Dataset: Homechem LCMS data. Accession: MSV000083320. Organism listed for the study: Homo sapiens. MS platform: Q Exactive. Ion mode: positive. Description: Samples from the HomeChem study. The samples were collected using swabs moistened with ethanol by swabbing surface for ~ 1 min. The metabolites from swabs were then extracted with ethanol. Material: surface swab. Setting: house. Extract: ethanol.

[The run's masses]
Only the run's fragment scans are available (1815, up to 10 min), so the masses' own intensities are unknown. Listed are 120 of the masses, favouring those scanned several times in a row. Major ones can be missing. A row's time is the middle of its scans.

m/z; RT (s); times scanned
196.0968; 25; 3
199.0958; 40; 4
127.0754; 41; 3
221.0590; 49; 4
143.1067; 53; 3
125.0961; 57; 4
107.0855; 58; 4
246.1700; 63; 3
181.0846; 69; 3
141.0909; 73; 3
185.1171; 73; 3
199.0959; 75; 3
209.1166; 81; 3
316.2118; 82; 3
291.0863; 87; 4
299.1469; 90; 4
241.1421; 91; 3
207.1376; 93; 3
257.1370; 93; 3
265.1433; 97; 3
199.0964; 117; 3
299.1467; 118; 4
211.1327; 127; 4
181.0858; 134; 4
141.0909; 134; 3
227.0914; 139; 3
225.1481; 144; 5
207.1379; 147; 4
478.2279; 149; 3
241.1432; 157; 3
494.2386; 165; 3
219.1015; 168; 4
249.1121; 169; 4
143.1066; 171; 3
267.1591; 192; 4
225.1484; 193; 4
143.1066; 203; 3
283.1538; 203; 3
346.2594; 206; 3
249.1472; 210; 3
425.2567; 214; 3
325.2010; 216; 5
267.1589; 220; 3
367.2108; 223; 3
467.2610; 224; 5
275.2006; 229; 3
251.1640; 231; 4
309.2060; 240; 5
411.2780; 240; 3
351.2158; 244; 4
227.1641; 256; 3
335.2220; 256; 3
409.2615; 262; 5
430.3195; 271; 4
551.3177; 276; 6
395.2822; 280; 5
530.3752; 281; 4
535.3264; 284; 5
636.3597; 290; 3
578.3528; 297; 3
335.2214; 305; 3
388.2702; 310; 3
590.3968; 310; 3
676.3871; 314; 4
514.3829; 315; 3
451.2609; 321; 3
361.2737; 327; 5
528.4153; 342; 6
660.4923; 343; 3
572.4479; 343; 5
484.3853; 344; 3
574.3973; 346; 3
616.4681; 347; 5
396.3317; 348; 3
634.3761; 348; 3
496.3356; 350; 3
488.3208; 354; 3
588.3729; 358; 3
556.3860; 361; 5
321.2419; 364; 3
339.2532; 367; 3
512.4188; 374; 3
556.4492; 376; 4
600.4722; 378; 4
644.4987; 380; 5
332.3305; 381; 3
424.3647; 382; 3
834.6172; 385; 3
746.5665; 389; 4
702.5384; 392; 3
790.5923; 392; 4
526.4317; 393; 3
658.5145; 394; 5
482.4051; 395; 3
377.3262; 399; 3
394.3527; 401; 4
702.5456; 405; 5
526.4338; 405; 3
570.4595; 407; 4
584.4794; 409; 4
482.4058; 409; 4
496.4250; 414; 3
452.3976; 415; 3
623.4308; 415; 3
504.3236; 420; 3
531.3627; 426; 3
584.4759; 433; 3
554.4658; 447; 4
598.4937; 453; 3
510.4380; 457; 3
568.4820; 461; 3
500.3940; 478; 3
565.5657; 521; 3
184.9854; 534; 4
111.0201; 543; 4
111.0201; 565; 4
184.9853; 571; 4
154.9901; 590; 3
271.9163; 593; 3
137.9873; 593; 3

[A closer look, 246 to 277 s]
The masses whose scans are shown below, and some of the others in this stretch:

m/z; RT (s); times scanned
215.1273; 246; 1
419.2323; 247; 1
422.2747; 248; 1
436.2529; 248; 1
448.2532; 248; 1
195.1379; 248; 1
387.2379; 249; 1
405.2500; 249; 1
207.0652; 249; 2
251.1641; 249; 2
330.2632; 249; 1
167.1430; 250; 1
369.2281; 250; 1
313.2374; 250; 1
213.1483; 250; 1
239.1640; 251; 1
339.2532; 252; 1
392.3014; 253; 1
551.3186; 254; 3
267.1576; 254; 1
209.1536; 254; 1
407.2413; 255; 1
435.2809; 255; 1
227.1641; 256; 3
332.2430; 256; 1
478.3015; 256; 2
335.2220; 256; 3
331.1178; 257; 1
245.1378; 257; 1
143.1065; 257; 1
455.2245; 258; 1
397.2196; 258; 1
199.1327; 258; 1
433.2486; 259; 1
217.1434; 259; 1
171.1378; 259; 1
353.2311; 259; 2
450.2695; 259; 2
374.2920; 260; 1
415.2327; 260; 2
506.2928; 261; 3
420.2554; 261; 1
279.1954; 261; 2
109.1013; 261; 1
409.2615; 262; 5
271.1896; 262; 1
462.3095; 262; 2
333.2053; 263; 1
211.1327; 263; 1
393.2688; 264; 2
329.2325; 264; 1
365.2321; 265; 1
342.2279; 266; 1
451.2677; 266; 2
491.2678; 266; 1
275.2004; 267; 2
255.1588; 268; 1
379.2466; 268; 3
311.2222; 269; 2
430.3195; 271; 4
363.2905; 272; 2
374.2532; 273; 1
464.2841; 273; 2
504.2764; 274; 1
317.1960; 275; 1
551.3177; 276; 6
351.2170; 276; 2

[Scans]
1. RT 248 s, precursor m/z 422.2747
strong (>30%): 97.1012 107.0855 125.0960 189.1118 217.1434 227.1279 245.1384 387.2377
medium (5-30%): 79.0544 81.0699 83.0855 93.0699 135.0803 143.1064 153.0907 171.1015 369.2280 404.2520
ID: Tentative composition C20H40NO8+.
Peak formulas, by exact mass: 387.2377: C20H35O7+ (loss of H2O + NH3) | 369.2280: C20H33O6+ (loss of 2 H2O + NH3) | 245.1384: C12H21O5+ (loss of C8H19NO3) | 227.1279: C12H19O4+ | 217.1434: C11H21O4+ | 189.1118: C9H17O4+ | 171.1015: C9H15O3+ | 153.0907: C9H13O2+ | 143.1064: C8H15O2+ | 107.0855: C8H11+ | 97.1012: C7H13+ | 93.0699: C7H9+ | 83.0855: C6H11+ | 81.0699: C6H9+ | 79.0544: C6H7+

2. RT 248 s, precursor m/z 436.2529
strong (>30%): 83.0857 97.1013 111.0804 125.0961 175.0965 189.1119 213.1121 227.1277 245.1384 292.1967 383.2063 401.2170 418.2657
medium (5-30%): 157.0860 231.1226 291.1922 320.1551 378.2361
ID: Tentative composition C20H38NO9+.
Peak formulas, by exact mass: 401.2170: C20H33O8+ (loss of H2O + NH3) | 383.2063: C20H31O7+ (loss of 2 H2O + NH3) | 245.1384: C12H21O5+ (loss of C8H17NO4) | 231.1226: C11H19O5+ | 227.1277: C12H19O4+ | 213.1121: C11H17O4+ | 189.1119: C9H17O4+ | 175.0965: C8H15O4+ | 157.0860: C8H13O3+ | 111.0804: C7H11O+ | 97.1013: C7H13+ | 83.0857: C6H11+

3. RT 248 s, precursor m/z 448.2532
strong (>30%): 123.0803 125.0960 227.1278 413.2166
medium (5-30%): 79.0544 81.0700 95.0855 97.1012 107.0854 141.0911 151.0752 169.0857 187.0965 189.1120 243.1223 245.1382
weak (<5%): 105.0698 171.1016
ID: Tentative composition C21H38NO9+.
Peak formulas, by exact mass: 413.2166: C21H33O8+ (loss of H2O + NH3) | 245.1382: C12H21O5+ | 243.1223: C12H19O5+ | 227.1278: C12H19O4+ | 189.1120: C9H17O4+ | 187.0965: C9H15O4+ | 171.1016: C9H15O3+ | 169.0857: C9H13O3+ | 151.0752: C9H11O2+ | 141.0911: C8H13O2+ | 107.0854: C8H11+ | 105.0698: C8H9+ | 97.1012: C7H13+ | 95.0855: C7H11+ | 81.0700: C6H9+ | 79.0544: C6H7+

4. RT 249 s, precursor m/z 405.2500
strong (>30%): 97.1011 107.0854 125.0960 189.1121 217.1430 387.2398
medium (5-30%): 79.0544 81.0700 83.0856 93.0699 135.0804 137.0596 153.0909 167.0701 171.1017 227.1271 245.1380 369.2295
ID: Tentative composition C20H37O8+.
Peak formulas, by exact mass: 245.1380: C12H21O5+ (loss of C8H16O3) | 227.1271: C12H19O4+ (loss of C8H18O4) | 217.1430: C11H21O4+ (loss of C9H16O4) | 189.1121: C9H17O4+ | 171.1017: C9H15O3+ | 167.0701: C9H11O3+ | 153.0909: C9H13O2+ | 137.0596: C8H9O2+ | 107.0854: C8H11+ | 97.1011: C7H13+ | 93.0699: C7H9+ | 83.0856: C6H11+ | 81.0700: C6H9+ | 79.0544: C6H7+

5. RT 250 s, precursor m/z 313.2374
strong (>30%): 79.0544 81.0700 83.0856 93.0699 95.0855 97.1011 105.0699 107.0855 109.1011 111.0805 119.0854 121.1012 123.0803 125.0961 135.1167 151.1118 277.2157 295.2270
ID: C18H33O4+; most likely C18H32O4 as [M+H]+. No structure assigned. Estimated probability 0.80.
Peak formulas, by exact mass: 295.2270: C18H31O3+ (loss of H2O) | 277.2157: C18H29O2+ (loss of 2 H2O) | 151.1118: C10H15O+ (loss of C8H18O3) | 135.1167: C10H15+ (loss of C8H18O4) | 119.0854: C9H11+ | 111.0805: C7H11O+ | 109.1011: C8H13+ | 107.0855: C8H11+ | 105.0699: C8H9+ | 97.1011: C7H13+ | 95.0855: C7H11+ | 93.0699: C7H9+ | 83.0856: C6H11+ | 81.0700: C6H9+ | 79.0544: C6H7+

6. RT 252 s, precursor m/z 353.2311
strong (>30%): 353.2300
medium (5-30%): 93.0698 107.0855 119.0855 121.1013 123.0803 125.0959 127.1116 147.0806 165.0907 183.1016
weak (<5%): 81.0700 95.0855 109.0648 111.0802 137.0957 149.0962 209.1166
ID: Tentative composition C20H33O5+. Estimated probability 0.69.
Peak formulas, by exact mass: 353.2300: precursor | 209.1166: C12H17O3+ (loss of C8H16O2) | 183.1016: C10H15O3+ (loss of C10H18O2) | 165.0907: C10H13O2+ (loss of C10H20O3) | 149.0962: C10H13O+ | 147.0806: C10H11O+ | 137.0957: C9H13O+ | 127.1116: C8H15O+ | 119.0855: C9H11+ | 111.0802: C7H11O+ | 109.0648: C7H9O+ | 107.0855: C8H11+ | 95.0855: C7H11+ | 93.0698: C7H9+ | 81.0700: C6H9+

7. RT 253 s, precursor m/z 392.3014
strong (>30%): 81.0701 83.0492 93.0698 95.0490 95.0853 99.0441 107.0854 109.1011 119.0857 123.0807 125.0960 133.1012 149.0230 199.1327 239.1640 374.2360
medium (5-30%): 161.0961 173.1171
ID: Fragments with one fitting formula: 173.1171 C9H17O3+, 119.0857 C9H11+, 109.1011 C8H13+, 107.0854 C8H11+, 99.0441 C5H7O2+, 95.0853 C7H11+, 95.0490 C6H7O+, 93.0698 C7H9+, 83.0492 C5H7O+, 81.0701 C6H9+. No formula scored well. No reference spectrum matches.

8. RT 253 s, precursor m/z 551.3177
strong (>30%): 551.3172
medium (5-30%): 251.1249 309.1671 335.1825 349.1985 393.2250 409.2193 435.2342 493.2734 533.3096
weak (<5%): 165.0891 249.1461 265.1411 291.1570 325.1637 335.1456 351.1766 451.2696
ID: Tentative composition C28H48NaO9+. Estimated probability 0.57.
Peak formulas, by exact mass: 551.3172: precursor | 533.3096: C28H46NaO8+ (loss of H2O) | 451.2696: C25H39O7+ | 435.2342: C22H36NaO7+ (loss of C6H12O2) | 409.2193: C20H34NaO7+ (loss of C8H14O2) | 393.2250: C20H34NaO6+ (loss of C8H14O3) | 351.1766: C17H28NaO6+ | 349.1985: C18H30NaO5+ | 335.1825: C17H28NaO5+ | 335.1456: C16H24NaO6+ | 325.1637: C17H25O6+ | 309.1671: C15H26NaO5+ | 291.1570: C15H24NaO4+ | 265.1411: C13H22NaO4+ | 251.1249: C12H20NaO4+ | 249.1461: C13H22NaO3+ | 165.0891: C8H14NaO2+

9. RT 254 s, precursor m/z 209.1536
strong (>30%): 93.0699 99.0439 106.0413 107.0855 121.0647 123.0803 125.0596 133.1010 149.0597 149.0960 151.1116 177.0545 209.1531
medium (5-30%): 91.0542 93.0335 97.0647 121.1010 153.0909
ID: C13H21O2+; most likely C13H20O2 as [M+H]+. No structure assigned. Estimated probability 0.90.
Peak formulas, by exact mass: 209.1531: precursor | 153.0909: C9H13O2+ (loss of C4H8) | 151.1116: C10H15O+ (loss of C3H6O) | 149.0960: C10H13O+ (loss of C3H8O) | 125.0596: C7H9O2+ (loss of C6H12) | 121.0647: C8H9O+ (loss of C5H12O) | 107.0855: C8H11+ (loss of C5H10O2) | 106.0413: C7H6O+• | 99.0439: C5H7O2+ (loss of C8H14) | 97.0647: C6H9O+ (loss of C7H12O) | 93.0699: C7H9+ (loss of C6H12O2) | 93.0335: C6H5O+ (loss of C7H16O) | 91.0542: C7H7+ (loss of C6H14O2)

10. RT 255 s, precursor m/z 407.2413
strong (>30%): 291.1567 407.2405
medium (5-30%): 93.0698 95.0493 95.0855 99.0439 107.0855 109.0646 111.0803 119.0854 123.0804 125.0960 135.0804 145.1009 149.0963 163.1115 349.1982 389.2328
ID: Fragments with one fitting formula: 163.1115 C11H15O+, 149.0963 C10H13O+, 145.1009 C11H13+, 119.0854 C9H11+, 111.0803 C7H11O+, 109.0646 C7H9O+, 107.0855 C8H11+, 99.0439 C5H7O2+, 95.0855 C7H11+, 95.0493 C6H7O+, 93.0698 C7H9+. No formula scored well. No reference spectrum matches.

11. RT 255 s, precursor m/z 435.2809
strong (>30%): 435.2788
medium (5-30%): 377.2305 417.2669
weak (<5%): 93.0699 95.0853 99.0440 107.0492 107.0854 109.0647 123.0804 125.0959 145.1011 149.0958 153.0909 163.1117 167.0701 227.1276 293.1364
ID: Fragments with one fitting formula: 163.1117 C11H15O+, 149.0958 C10H13O+, 145.1011 C11H13+, 109.0647 C7H9O+, 107.0854 C8H11+, 107.0492 C7H7O+, 99.0440 C5H7O2+, 95.0853 C7H11+, 93.0699 C7H9+. No formula scored well. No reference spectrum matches.

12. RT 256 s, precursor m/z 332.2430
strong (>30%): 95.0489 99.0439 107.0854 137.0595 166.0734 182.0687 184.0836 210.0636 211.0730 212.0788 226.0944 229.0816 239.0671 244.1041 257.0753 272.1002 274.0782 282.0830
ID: Tentative composition C17H34NO5+. A better scan would help confirm this.

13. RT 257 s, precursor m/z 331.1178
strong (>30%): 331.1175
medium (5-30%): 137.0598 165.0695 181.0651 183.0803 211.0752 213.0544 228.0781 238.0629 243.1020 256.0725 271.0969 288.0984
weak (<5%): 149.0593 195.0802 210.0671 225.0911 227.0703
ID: C18H19O6+; most likely C18H18O6 as [M+H]+. No structure assigned. A better scan would help confirm this. Estimated probability 0.78.
Peak formulas, by exact mass: 331.1175: precursor | 288.0984: C16H16O5+• | 271.0969: C16H15O4+ (loss of C2H4O2) | 256.0725: C15H12O4+• | 243.1020: C15H15O3+ (loss of C3H4O3) | 238.0629: C15H10O3+• | 228.0781: C14H12O3+• | 227.0703: C14H11O3+ (loss of C4H8O3) | 225.0911: C15H13O2+ (loss of C3H6O4) | 213.0544: C13H9O3+ (loss of C5H10O3) | 211.0752: C14H11O2+ (loss of C4H8O4) | 210.0671: C14H10O2+• | 195.0802: C14H11O+ (loss of C4H8O5) | 183.0803: C13H11O+ (loss of C5H8O5) | 181.0651: C13H9O+ (loss of C5H10O5) | 165.0695: C13H9+ (loss of C5H10O6) | 149.0593: C9H9O2+ (loss of C9H10O4) | 137.0598: C8H9O2+ (loss of C10H10O4)

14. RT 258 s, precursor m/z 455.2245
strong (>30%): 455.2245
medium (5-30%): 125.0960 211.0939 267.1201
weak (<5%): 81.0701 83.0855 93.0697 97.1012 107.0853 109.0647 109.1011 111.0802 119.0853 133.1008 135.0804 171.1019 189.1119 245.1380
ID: Tentative composition C21H36NaO9+.
Peak formulas, by exact mass: 455.2245: precursor | 267.1201: C12H20NaO5+ (loss of C9H16O4) | 245.1380: C12H21O5+ | 211.0939: C9H16NaO4+ | 189.1119: C9H17O4+ | 171.1019: C9H15O3+ | 119.0853: C9H11+ | 109.1011: C8H13+ | 107.0853: C8H11+ | 97.1012: C7H13+ | 93.0697: C7H9+ | 83.0855: C6H11+ | 81.0701: C6H9+

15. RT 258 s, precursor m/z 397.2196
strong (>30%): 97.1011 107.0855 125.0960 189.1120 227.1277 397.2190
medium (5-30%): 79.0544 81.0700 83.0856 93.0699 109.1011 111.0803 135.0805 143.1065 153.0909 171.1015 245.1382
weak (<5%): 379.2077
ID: Tentative composition C19H34NaO7+. This ion alone may not settle the call. Estimated probability 0.54.
Peak formulas, by exact mass: 397.2190: precursor | 379.2077: C19H32NaO6+ (loss of H2O) | 245.1382: C12H21O5+ (loss of C7H13NaO2) | 227.1277: C12H19O4+ (loss of C7H15NaO3) | 189.1120: C9H17O4+ | 171.1015: C9H15O3+ | 153.0909: C9H13O2+ | 143.1065: C8H15O2+ | 111.0803: C7H11O+ | 109.1011: C8H13+ | 107.0855: C8H11+ | 97.1011: C7H13+ | 93.0699: C7H9+ | 83.0856: C6H11+ | 81.0700: C6H9+ | 79.0544: C6H7+

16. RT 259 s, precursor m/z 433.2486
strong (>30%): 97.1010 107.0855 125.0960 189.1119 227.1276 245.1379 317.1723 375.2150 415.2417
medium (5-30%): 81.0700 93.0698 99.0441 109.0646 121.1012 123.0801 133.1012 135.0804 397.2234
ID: Probably not a sample metabolite as such: magnesium adduct ion, MgC18H39N3O5S+. Estimated probability 0.54.

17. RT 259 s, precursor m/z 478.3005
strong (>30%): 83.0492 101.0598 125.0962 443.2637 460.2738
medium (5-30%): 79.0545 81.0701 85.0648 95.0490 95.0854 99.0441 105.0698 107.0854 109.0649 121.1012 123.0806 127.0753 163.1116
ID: Tentative composition C23H44NO9+. Estimated probability 0.85.
Peak formulas, by exact mass: 443.2637: C23H39O8+ (loss of H2O + NH3) | 163.1116: C11H15O+ | 127.0753: C7H11O2+ | 109.0649: C7H9O+ | 107.0854: C8H11+ | 105.0698: C8H9+ | 101.0598: C5H9O2+ | 99.0441: C5H7O2+ | 95.0854: C7H11+ | 95.0490: C6H7O+ | 85.0648: C5H9O+ | 83.0492: C5H7O+ | 81.0701: C6H9+ | 79.0545: C6H7+

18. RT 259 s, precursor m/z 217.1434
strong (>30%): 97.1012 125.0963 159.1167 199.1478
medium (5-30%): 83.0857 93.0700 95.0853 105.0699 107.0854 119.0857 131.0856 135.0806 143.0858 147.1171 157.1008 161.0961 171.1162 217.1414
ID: C11H21O4+; most likely C11H20O4 as [M+H]+. No structure assigned.

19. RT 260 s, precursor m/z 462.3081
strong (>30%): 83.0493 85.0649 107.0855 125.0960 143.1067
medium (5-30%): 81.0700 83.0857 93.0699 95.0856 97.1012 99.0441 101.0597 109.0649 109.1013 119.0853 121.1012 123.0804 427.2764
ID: Fragments with one fitting formula: 143.1067 C8H15O2+, 119.0853 C9H11+, 109.1013 C8H13+, 109.0649 C7H9O+, 107.0855 C8H11+, 101.0597 C5H9O2+, 99.0441 C5H7O2+, 97.1012 C7H13+, 95.0856 C7H11+, 93.0699 C7H9+, 85.0649 C5H9O+, 83.0857 C6H11+, 83.0493 C5H7O+, 81.0700 C6H9+. No formula scored well. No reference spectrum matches.

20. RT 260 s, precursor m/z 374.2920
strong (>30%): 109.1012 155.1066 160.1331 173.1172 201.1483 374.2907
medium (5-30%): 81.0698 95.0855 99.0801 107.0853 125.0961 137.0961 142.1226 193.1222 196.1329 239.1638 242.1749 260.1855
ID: Tentative composition C20H40NO5+. Estimated probability 0.79.
Peak formulas, by exact mass: 374.2907: precursor | 260.1855: C13H26NO4+ (loss of C7H14O) | 242.1749: C13H24NO3+ (loss of C7H16O2) | 201.1483: C11H21O3+ (loss of C9H19NO2) | 196.1329: C11H18NO2+ | 193.1222: C12H17O2+ | 173.1172: C9H17O3+ | 160.1331: C8H18NO2+ | 155.1066: C9H15O2+ | 142.1226: C8H16NO+ | 137.0961: C9H13O+ | 109.1012: C8H13+ | 107.0853: C8H11+ | 99.0801: C6H11O+ | 95.0855: C7H11+ | 81.0698: C6H9+

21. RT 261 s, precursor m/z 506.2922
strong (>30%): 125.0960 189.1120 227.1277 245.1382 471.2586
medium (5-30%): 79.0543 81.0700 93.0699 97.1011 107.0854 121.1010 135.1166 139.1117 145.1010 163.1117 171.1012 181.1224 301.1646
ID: Fragments with one fitting formula: 171.1012 C9H15O3+, 163.1117 C11H15O+, 145.1010 C11H13+, 139.1117 C9H15O+, 135.1166 C10H15+, 107.0854 C8H11+, 97.1011 C7H13+, 93.0699 C7H9+, 81.0700 C6H9+, 79.0543 C6H7+. No formula scored well. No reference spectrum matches.

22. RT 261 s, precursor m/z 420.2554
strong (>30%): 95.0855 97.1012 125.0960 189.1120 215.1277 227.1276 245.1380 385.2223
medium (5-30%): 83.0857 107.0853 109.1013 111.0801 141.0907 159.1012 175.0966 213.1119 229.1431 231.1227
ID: Fragments with one fitting formula: 159.1012 C8H15O3+, 141.0907 C8H13O2+, 111.0801 C7H11O+, 109.1013 C8H13+, 107.0853 C8H11+, 97.1012 C7H13+, 95.0855 C7H11+, 83.0857 C6H11+. No formula scored well. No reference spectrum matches.

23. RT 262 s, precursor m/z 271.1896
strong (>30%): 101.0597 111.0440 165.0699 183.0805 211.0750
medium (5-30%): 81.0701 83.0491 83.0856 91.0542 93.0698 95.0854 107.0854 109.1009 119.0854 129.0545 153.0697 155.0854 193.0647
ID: The ion is C15H27O4+. Estimated probability 0.98.
Peak formulas, by exact mass: 155.0854: C12H11+ | 129.0545: C6H9O3+ (loss of C9H18O) | 119.0854: C9H11+ | 111.0440: C6H7O2+ (loss of C9H20O2) | 109.1009: C8H13+ (loss of C7H14O4) | 107.0854: C8H11+ (loss of C7H16O4) | 101.0597: C5H9O2+ (loss of C10H18O2) | 95.0854: C7H11+ (loss of C8H16O4) | 93.0698: C7H9+ (loss of C8H18O4) | 91.0542: C7H7+ | 83.0856: C6H11+ (loss of C9H16O4) | 83.0491: C5H7O+ (loss of C10H20O3) | 81.0701: C6H9+ (loss of C9H18O4)
Possible structures for C15H26O4 [M+H]+ (probability): 6-[(Z)-non-3-enoxy]-6-oxohexanoic acid, CCCCCC=CCCOC(=O)CCCCC(=O)O 0.13 | none of these 0.87

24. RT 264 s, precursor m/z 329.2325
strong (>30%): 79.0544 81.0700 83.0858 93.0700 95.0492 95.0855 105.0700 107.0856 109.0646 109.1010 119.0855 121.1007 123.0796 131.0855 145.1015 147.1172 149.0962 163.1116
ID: C18H33O5+; most likely C18H32O5 as [M+H]+. No structure assigned. A better scan would help confirm this. Estimated probability 0.82.
Peak formulas, by exact mass: 163.1116: C11H15O+ | 149.0962: C10H13O+ | 147.1172: C11H15+ | 145.1015: C11H13+ | 131.0855: C10H11+ | 119.0855: C9H11+ | 109.1010: C8H13+ | 109.0646: C7H9O+ | 107.0856: C8H11+ | 105.0700: C8H9+ | 95.0855: C7H11+ | 95.0492: C6H7O+ | 93.0700: C7H9+ | 83.0858: C6H11+ | 81.0700: C6H9+ | 79.0544: C6H7+

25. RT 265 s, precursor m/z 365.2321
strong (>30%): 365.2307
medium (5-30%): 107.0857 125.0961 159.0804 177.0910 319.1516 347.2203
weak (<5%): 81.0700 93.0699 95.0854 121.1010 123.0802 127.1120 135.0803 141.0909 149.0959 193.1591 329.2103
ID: Tentative composition C21H33O5+. Estimated probability 0.77.
Peak formulas, by exact mass: 365.2307: precursor | 347.2203: C21H31O4+ (loss of H2O) | 329.2103: C21H29O3+ (loss of 2 H2O) | 193.1591: C13H21O+ (loss of C8H12O4) | 177.0910: C11H13O2+ (loss of C10H20O3) | 159.0804: C11H11O+ | 149.0959: C10H13O+ | 141.0909: C8H13O2+ | 127.1120: C8H15O+ | 107.0857: C8H11+ | 95.0854: C7H11+ | 93.0699: C7H9+ | 81.0700: C6H9+

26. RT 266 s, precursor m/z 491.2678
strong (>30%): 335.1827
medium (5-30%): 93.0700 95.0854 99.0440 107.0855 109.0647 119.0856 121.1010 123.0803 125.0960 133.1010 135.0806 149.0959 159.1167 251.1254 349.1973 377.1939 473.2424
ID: Fragments with one fitting formula: 159.1167 C12H15+, 149.0959 C10H13O+, 119.0856 C9H11+, 109.0647 C7H9O+, 107.0855 C8H11+, 99.0440 C5H7O2+, 95.0854 C7H11+, 93.0700 C7H9+. No formula scored well. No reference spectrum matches.

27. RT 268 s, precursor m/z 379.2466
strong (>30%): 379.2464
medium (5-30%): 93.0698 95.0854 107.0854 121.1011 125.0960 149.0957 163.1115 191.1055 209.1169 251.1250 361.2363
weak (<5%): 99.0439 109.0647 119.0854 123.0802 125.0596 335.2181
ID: C22H35O5+; most likely C22H34O5 as [M+H]+. No structure assigned. Estimated probability 0.82.
Peak formulas, by exact mass: 379.2464: precursor | 361.2363: C22H33O4+ (loss of H2O) | 209.1169: C12H17O3+ (loss of C10H18O2) | 163.1115: C11H15O+ | 149.0957: C10H13O+ | 125.0596: C7H9O2+ | 119.0854: C9H11+ | 109.0647: C7H9O+ | 107.0854: C8H11+ | 99.0439: C5H7O2+ | 95.0854: C7H11+ | 93.0698: C7H9+

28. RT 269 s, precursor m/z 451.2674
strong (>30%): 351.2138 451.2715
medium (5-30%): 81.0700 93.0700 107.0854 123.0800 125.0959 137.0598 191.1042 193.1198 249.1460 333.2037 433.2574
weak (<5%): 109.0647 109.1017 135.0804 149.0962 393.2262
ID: Losses from the precursor: H2O to 433.2574. Fragments with one fitting formula: 149.0962 C10H13O+, 137.0598 C8H9O2+, 109.1017 C8H13+, 109.0647 C7H9O+, 107.0854 C8H11+, 93.0700 C7H9+, 81.0700 C6H9+. Formula candidates: C23H40NaO7+, score 0.31. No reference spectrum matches.

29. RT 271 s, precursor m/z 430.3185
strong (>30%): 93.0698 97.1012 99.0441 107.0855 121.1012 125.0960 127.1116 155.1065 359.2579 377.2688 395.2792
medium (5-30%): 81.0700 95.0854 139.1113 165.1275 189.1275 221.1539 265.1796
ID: C23H44NO6+; most likely C23H40O6 as [M+NH4]+. No structure assigned. Estimated probability 0.90.
Peak formulas, by exact mass: 395.2792: C23H39O5+ (loss of H2O + NH3) | 377.2688: C23H37O4+ (loss of 2 H2O + NH3) | 359.2579: C23H35O3+ | 221.1539: C14H21O2+ | 189.1275: C13H17O+ | 165.1275: C11H17O+ | 155.1065: C9H15O2+ | 139.1113: C9H15O+ | 127.1116: C8H15O+ | 107.0855: C8H11+ | 99.0441: C5H7O2+ | 97.1012: C7H13+ | 95.0854: C7H11+ | 93.0698: C7H9+ | 81.0700: C6H9+

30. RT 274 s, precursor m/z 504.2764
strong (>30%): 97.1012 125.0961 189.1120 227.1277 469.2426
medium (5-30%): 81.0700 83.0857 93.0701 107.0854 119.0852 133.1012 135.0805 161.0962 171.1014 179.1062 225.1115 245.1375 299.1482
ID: Fragments with one fitting formula: 171.1014 C9H15O3+, 119.0852 C9H11+, 107.0854 C8H11+, 97.1012 C7H13+, 93.0701 C7H9+, 83.0857 C6H11+, 81.0700 C6H9+. No formula scored well. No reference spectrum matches.

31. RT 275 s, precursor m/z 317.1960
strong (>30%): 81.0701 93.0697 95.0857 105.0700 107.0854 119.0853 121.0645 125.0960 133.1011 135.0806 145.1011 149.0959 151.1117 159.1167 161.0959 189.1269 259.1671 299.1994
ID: Tentative composition C16H29O6+. A better scan would help confirm this. Estimated probability 0.85.
Peak formulas, by exact mass: 189.1269: C13H17O+ | 161.0959: C11H13O+ | 159.1167: C12H15+ | 151.1117: C10H15O+ (loss of C6H14O5) | 149.0959: C10H13O+ | 145.1011: C11H13+ | 121.0645: C8H9O+ | 119.0853: C9H11+ | 107.0854: C8H11+ | 105.0700: C8H9+ | 95.0857: C7H11+ | 93.0697: C7H9+ | 81.0701: C6H9+

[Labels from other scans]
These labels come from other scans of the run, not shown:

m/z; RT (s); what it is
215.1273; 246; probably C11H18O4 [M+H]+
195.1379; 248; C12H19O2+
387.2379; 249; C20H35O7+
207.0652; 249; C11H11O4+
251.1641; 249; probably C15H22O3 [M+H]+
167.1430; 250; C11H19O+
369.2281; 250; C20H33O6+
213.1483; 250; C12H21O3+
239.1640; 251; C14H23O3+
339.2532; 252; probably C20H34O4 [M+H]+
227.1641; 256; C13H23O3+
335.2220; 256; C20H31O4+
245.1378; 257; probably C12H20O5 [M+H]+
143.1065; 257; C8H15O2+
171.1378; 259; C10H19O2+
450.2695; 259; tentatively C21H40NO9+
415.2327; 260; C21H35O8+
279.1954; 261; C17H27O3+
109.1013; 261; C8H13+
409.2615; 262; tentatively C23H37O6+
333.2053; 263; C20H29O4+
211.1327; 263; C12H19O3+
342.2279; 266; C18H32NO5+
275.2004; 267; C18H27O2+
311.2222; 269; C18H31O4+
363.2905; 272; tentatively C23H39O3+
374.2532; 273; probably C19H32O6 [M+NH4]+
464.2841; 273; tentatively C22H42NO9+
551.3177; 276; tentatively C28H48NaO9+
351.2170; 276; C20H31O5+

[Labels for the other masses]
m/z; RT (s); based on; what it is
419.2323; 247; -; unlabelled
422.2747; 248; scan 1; tentatively C20H40NO8+
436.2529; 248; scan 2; tentatively C20H38NO9+
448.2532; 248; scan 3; tentatively C21H38NO9+
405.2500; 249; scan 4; tentatively C20H37O8+
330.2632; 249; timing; probably [M+NH4]+ of the molecule that gives 313.2374 (C18H32O4)
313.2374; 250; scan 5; probably C18H32O4 [M+H]+
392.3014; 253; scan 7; unlabelled
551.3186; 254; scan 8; tentatively C28H48NaO9+
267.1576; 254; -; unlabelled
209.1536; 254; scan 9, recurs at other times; probably C13H20O2 [M+H]+ (perhaps background, or a peak's tail)
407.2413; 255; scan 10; unlabelled
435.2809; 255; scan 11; unlabelled
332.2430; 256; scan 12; tentatively C17H34NO5+
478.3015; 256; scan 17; tentatively C23H44NO9+
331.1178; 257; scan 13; probably C18H18O6 [M+H]+
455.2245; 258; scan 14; tentatively C21H36NaO9+
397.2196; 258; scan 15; tentatively C19H34NaO7+
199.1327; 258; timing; probably [M+H-H2O]+ of the molecule that gives 217.1434 (C11H20O4)
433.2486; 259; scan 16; probably a magnesium adduct ion
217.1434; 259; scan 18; probably C11H20O4 [M+H]+
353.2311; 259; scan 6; tentatively C20H33O5+
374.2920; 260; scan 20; tentatively C20H40NO5+
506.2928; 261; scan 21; unlabelled
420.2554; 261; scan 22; unlabelled
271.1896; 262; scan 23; C15H27O4+
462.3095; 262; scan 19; unlabelled
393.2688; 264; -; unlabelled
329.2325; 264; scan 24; probably C18H32O5 [M+H]+
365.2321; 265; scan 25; tentatively C21H33O5+
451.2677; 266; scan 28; unlabelled
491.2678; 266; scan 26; unlabelled
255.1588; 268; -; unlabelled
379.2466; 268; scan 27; probably C22H34O5 [M+H]+
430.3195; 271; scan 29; probably C23H40O6 [M+NH4]+
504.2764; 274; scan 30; unlabelled
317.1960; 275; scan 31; tentatively C16H29O6+

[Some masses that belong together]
- At 250 s, 2 masses probably come from one molecule, C18H32O4: 313.2374 [M+H]+ and 330.2632 [M+NH4]+.
- At 259 s, 2 masses probably come from one molecule, C11H20O4: 217.1434 [M+H]+ and 199.1327 [M+H-H2O]+.